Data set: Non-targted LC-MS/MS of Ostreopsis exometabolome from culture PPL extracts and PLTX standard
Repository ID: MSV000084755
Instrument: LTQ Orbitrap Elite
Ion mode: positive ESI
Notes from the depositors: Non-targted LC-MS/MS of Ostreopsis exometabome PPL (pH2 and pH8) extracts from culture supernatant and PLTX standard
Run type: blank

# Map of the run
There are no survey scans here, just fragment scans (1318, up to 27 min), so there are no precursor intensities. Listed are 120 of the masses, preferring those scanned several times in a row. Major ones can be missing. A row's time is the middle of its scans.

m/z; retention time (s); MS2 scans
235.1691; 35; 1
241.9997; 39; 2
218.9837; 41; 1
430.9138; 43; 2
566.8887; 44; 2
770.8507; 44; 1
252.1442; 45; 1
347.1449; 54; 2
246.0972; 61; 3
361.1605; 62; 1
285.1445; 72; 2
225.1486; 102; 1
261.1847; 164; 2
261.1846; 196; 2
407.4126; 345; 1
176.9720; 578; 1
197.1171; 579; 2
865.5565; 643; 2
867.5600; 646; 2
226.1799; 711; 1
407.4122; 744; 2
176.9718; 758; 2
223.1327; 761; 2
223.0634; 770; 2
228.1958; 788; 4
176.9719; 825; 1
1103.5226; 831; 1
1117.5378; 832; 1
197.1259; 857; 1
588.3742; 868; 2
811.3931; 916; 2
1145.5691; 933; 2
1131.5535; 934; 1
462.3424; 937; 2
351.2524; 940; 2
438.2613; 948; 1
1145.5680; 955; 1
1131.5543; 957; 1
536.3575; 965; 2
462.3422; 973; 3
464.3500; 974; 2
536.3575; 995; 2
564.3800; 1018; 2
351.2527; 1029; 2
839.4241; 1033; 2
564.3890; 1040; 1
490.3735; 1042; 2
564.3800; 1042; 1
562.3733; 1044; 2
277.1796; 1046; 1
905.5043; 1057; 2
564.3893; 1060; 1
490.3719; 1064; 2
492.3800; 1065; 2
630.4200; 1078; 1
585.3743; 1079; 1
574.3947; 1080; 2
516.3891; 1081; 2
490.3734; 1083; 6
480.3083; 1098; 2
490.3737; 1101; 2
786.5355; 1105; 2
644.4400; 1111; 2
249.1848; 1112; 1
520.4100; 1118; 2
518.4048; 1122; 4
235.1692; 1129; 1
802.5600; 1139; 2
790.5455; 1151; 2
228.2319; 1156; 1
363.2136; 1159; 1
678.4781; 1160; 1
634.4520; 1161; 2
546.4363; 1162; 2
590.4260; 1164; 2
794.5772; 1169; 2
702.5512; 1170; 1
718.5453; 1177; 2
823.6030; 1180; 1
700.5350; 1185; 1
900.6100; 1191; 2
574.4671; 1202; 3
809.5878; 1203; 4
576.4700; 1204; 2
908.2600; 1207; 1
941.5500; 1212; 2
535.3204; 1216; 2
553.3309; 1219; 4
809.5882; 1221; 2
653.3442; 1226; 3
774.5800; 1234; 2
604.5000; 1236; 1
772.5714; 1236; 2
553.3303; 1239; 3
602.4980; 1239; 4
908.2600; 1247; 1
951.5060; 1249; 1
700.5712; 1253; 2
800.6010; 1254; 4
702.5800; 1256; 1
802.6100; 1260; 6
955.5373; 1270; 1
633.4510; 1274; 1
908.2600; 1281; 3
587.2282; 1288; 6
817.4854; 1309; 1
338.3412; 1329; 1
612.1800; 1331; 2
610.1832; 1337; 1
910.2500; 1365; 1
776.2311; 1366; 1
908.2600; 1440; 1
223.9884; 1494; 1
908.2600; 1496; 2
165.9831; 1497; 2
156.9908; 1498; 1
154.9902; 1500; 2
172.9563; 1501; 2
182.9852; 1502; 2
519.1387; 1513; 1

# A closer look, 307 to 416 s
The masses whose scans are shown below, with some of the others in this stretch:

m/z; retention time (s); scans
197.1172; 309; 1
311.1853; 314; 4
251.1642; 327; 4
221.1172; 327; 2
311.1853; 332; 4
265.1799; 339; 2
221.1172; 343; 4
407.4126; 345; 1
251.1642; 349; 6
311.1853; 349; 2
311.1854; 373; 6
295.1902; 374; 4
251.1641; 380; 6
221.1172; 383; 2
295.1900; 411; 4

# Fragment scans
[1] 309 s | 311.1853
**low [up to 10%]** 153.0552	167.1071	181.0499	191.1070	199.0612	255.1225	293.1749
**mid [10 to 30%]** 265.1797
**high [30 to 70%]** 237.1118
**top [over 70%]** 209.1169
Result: Assigned product ions: 265.1797 C16H25O3+, 237.1118 C13H17O4+, 209.1169 C12H17O3+, 167.1071 C10H15O2+. Likely formula C17H26O5 ([M+H]+, ion C17H27O5+).

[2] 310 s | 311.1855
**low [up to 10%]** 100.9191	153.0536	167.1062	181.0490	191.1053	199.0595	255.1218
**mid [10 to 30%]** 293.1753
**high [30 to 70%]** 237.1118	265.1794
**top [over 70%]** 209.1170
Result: Fragments: 265.1794 C16H25O3+, 237.1118 C13H17O4+, 209.1170 C12H17O3+. Likely formula C17H26O5 ([M+H]+, ion C17H27O5+).

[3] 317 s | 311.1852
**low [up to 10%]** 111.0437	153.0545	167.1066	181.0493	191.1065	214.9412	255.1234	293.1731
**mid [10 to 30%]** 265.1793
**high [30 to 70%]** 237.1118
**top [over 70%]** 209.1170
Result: Fragment formulas: 237.1118 C13H17O4+, 209.1170 C12H17O3+. Likely formula C17H26O5 ([M+H]+, ion C17H27O5+).

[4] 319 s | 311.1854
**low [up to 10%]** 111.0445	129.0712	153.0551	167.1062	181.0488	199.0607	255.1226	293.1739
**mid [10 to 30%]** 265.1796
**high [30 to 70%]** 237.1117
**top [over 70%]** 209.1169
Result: Assigned product ions: 265.1796 C16H25O3+, 237.1117 C13H17O4+, 209.1169 C12H17O3+. Likely formula C17H26O5 ([M+H]+, ion C17H27O5+).

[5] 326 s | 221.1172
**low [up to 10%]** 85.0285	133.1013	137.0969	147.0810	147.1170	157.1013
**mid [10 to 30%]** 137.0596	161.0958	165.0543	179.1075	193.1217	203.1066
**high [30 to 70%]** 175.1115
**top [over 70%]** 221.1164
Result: Assigned ions: 193.1217 C12H17O2+, 175.1115 C12H15O+, 165.0543 C9H9O3+, 161.0958 C11H13O+. Ion formula C13H17O3+; adduct and structure open.

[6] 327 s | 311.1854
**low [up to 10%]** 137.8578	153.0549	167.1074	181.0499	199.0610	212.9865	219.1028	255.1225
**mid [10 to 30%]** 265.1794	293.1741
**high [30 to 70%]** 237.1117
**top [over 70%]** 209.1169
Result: Fragments: 237.1117 C13H17O4+, 209.1169 C12H17O3+. Likely formula C17H26O5 ([M+H]+, ion C17H27O5+).

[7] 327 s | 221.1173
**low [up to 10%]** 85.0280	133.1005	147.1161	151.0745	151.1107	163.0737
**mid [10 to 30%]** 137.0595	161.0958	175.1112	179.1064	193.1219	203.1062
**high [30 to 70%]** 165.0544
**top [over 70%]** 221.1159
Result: Ion formula C13H17O3+; adduct and structure open.

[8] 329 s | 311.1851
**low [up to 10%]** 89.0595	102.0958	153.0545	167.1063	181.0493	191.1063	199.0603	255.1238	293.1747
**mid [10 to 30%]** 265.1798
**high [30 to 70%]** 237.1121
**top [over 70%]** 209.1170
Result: Fragments: 293.1747 C17H25O4+, 265.1798 C16H25O3+, 237.1121 C13H17O4+, 209.1170 C12H17O3+. Ion formula C17H27O5+; adduct and structure open.

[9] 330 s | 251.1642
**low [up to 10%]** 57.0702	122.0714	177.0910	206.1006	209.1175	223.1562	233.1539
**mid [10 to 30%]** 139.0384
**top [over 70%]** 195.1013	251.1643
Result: Fragment formulas: 195.1013 C11H15O3+, 139.0384 C7H7O3+. Ion formula C15H23O3+; adduct and structure open. Class: Benzene and substituted derivatives.

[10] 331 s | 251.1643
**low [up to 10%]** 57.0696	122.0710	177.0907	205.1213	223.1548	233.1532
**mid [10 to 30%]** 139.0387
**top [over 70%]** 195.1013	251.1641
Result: Assigned product ions: 195.1013 C11H15O3+, 139.0387 C7H7O3+, 57.0696 C4H9+. Ion formula C15H23O3+; adduct and structure open. Class: Benzene and substituted derivatives.

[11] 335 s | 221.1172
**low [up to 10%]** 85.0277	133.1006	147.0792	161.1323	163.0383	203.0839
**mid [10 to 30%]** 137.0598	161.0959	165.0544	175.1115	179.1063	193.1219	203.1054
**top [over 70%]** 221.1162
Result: Ion formula C13H17O3+; adduct and structure open.

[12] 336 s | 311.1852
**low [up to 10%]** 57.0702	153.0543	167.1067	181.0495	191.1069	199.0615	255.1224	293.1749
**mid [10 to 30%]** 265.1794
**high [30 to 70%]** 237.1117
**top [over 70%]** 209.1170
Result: Assigned ions: 293.1749 C17H25O4+, 265.1794 C16H25O3+, 237.1117 C13H17O4+, 209.1170 C12H17O3+, 167.1067 C10H15O2+, 153.0543 C8H9O3+. Ion formula C17H27O5+; adduct and structure open.

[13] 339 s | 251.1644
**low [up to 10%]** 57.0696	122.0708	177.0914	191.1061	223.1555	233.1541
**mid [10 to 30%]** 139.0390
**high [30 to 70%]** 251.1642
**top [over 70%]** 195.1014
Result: Neutral losses: C4H8 to 195.1014. Tentatively 3,5-Di-Tert-Butyl-4-Hydroxybenzoic Acid, CC(C)(C)c1cc(C(=O)O)cc(C(C)(C)C)c1O or a related isomer (C15H22O3, [M+H]+).
Candidates for C15H22O3 [M+H]+, with the chance of each:
- 3,5-Di-Tert-Butyl-4-Hydroxybenzoic Acid, CC(C)(C)c1cc(C(=O)O)cc(C(C)(C)C)c1O 0.28
- not listed 0.72

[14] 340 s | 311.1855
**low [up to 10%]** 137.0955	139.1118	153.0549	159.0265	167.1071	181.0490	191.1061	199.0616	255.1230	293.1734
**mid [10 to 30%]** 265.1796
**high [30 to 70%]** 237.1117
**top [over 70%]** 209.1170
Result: Likely formula C17H26O5 ([M+H]+, ion C17H27O5+).

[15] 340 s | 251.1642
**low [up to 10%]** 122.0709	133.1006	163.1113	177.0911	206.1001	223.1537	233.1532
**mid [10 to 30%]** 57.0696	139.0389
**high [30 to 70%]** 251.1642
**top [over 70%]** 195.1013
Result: Assigned ions: 195.1013 C11H15O3+, 139.0389 C7H7O3+, 57.0696 C4H9+. Ion formula C15H23O3+; adduct and structure open.

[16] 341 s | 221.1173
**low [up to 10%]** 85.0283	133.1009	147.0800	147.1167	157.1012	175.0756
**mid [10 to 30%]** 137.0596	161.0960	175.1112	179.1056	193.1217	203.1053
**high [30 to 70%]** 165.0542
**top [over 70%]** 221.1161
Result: Fragments: 193.1217 C12H17O2+, 175.1112 C12H15O+, 165.0542 C9H9O3+, 161.0960 C11H13O+. Ion formula C13H17O3+; adduct and structure open.

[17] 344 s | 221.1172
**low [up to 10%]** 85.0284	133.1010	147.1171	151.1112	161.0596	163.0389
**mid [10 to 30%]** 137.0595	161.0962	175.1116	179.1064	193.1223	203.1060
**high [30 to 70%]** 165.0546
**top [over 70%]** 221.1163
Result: Fragments: 175.1116 C12H15O+, 165.0546 C9H9O3+. Ion formula C13H17O3+; adduct and structure open.

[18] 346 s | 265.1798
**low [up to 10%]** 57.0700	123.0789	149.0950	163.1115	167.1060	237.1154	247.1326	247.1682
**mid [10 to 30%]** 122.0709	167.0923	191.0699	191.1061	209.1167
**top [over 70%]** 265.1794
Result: Neutral losses: H2O to 247.1682, C4H8 to 209.1167. Peaks explained: 209.1167 C12H17O3+, 191.1061 C12H15O2+. Ion formula C16H25O3+; adduct and structure open.

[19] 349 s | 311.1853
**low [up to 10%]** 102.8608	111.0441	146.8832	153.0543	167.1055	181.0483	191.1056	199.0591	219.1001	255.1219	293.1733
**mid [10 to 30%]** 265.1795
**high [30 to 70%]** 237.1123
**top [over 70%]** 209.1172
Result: Fragment formulas: 237.1123 C13H17O4+, 209.1172 C12H17O3+. Likely formula C17H26O5 ([M+H]+, ion C17H27O5+).

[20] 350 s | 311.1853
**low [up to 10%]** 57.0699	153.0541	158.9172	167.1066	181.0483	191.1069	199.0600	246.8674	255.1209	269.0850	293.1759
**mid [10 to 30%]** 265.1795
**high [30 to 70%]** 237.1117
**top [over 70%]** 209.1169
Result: Fragments: 265.1795 C16H25O3+, 237.1117 C13H17O4+, 209.1169 C12H17O3+, 199.0600 C9H11O5+, 167.1066 C10H15O2+, 153.0541 C8H9O3+. Likely formula C17H26O5 ([M+H]+, ion C17H27O5+).

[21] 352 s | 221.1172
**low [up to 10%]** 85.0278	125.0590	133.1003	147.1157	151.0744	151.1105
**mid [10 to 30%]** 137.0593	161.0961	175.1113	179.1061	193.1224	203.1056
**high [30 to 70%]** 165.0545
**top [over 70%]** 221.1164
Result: Fragment formulas: 175.1113 C12H15O+, 165.0545 C9H9O3+, 161.0961 C11H13O+. Ion formula C13H17O3+; adduct and structure open.

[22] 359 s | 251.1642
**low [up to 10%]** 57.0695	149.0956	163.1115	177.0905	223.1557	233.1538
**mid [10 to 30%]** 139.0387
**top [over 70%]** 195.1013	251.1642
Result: Fragment formulas: 195.1013 C11H15O3+, 139.0387 C7H7O3+. Ion formula C15H23O3+; adduct and structure open. Class: Benzene and substituted derivatives.

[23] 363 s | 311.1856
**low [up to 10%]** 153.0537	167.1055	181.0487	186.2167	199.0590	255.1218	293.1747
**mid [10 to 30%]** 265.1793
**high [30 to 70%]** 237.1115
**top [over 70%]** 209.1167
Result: Peaks explained: 265.1793 C16H25O3+, 237.1115 C13H17O4+, 209.1167 C12H17O3+. Ion formula C17H27O5+; adduct and structure open.

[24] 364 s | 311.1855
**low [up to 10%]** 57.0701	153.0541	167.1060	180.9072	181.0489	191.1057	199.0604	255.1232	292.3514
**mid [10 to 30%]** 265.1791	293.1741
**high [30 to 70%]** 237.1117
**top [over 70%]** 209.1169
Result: Fragment formulas: 293.1741 C17H25O4+, 265.1791 C16H25O3+, 237.1117 C13H17O4+, 209.1169 C12H17O3+, 191.1057 C12H15O2+, 167.1060 C10H15O2+. Ion formula C17H27O5+; adduct and structure open.

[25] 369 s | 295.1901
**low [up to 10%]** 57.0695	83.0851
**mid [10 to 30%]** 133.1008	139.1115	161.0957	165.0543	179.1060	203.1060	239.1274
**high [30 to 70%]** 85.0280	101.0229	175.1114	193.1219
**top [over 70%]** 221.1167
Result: Neutral losses: C4H8 to 239.1274. Fragments: 221.1167 C13H17O3+, 193.1219 C12H17O2+, 175.1114 C12H15O+, 139.1115 C9H15O+, 101.0229 C4H5O3+, 85.0280 C4H5O2+. Likely formula C17H26O4 ([M+H]+, ion C17H27O4+).

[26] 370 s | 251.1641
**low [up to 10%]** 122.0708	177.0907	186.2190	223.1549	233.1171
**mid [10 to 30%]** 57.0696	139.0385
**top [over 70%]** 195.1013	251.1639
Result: Neutral losses: C4H8 to 195.1013. Tentatively 3,5-Di-Tert-Butyl-4-Hydroxybenzoic Acid, CC(C)(C)c1cc(C(=O)O)cc(C(C)(C)C)c1O or a related isomer (C15H22O3, [M+H]+).
Candidates for C15H22O3 [M+H]+, with the chance of each:
- 3,5-Di-Tert-Butyl-4-Hydroxybenzoic Acid, CC(C)(C)c1cc(C(=O)O)cc(C(C)(C)C)c1O 0.28
- not listed 0.72

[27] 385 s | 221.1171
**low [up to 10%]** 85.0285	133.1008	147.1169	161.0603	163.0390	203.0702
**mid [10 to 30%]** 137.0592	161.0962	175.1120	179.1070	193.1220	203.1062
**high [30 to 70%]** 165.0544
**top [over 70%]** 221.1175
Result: Neutral losses: CO to 193.1220, CH2O2 to 175.1120, C4H8 to 165.0544, C2H4O2 to 161.0962. Assigned product ions: 175.1120 C12H15O+, 165.0544 C9H9O3+. Likely formula C13H16O3 ([M+H]+, ion C13H17O3+).

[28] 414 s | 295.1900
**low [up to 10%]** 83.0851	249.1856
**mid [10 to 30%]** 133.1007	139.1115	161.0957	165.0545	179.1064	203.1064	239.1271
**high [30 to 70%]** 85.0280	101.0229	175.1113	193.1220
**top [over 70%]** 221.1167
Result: Neutral losses: C4H8 to 239.1271. Peaks explained: 221.1167 C13H17O3+, 193.1220 C12H17O2+, 101.0229 C4H5O3+, 85.0280 C4H5O2+. Likely formula C17H26O4 ([M+H]+, ion C17H27O4+).

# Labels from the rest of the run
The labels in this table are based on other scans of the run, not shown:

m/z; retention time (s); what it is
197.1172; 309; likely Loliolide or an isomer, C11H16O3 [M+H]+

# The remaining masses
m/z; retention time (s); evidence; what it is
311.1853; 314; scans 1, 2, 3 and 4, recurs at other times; probably C17H26O5 [M+H]+ (perhaps background, or a peak's tail)
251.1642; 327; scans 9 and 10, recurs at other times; C15H23O3+ (perhaps background, or a peak's tail)
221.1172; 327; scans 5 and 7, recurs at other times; C13H17O3+ (perhaps background, or a peak's tail)
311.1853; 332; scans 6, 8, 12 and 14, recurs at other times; probably C17H26O5 [M+H]+ (perhaps background, or a peak's tail)
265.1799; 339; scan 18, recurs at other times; probably C16H25O3+ (perhaps background, or a peak's tail)
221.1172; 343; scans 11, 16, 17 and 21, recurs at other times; C13H17O3+ (perhaps background, or a peak's tail)
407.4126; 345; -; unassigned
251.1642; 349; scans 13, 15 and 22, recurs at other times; tentatively 3,5-Di-Tert-Butyl-4-Hydroxybenzoic Acid or an isomer, C15H22O3 [M+H]+, usually a lab contaminant (perhaps background, or a peak's tail)
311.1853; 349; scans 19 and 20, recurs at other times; probably C17H26O5 [M+H]+ (perhaps background, or a peak's tail)
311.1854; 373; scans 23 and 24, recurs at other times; C17H27O5+ (perhaps background, or a peak's tail)
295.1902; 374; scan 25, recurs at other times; probably C17H26O4 [M+H]+ (perhaps background, or a peak's tail)
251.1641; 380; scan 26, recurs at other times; tentatively 3,5-Di-Tert-Butyl-4-Hydroxybenzoic Acid or an isomer, C15H22O3 [M+H]+, usually a lab contaminant (perhaps background, or a peak's tail)
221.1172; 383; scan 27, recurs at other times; probably C13H16O3 [M+H]+ (perhaps background, or a peak's tail)
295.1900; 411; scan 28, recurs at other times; probably C17H26O4 [M+H]+ (perhaps background, or a peak's tail)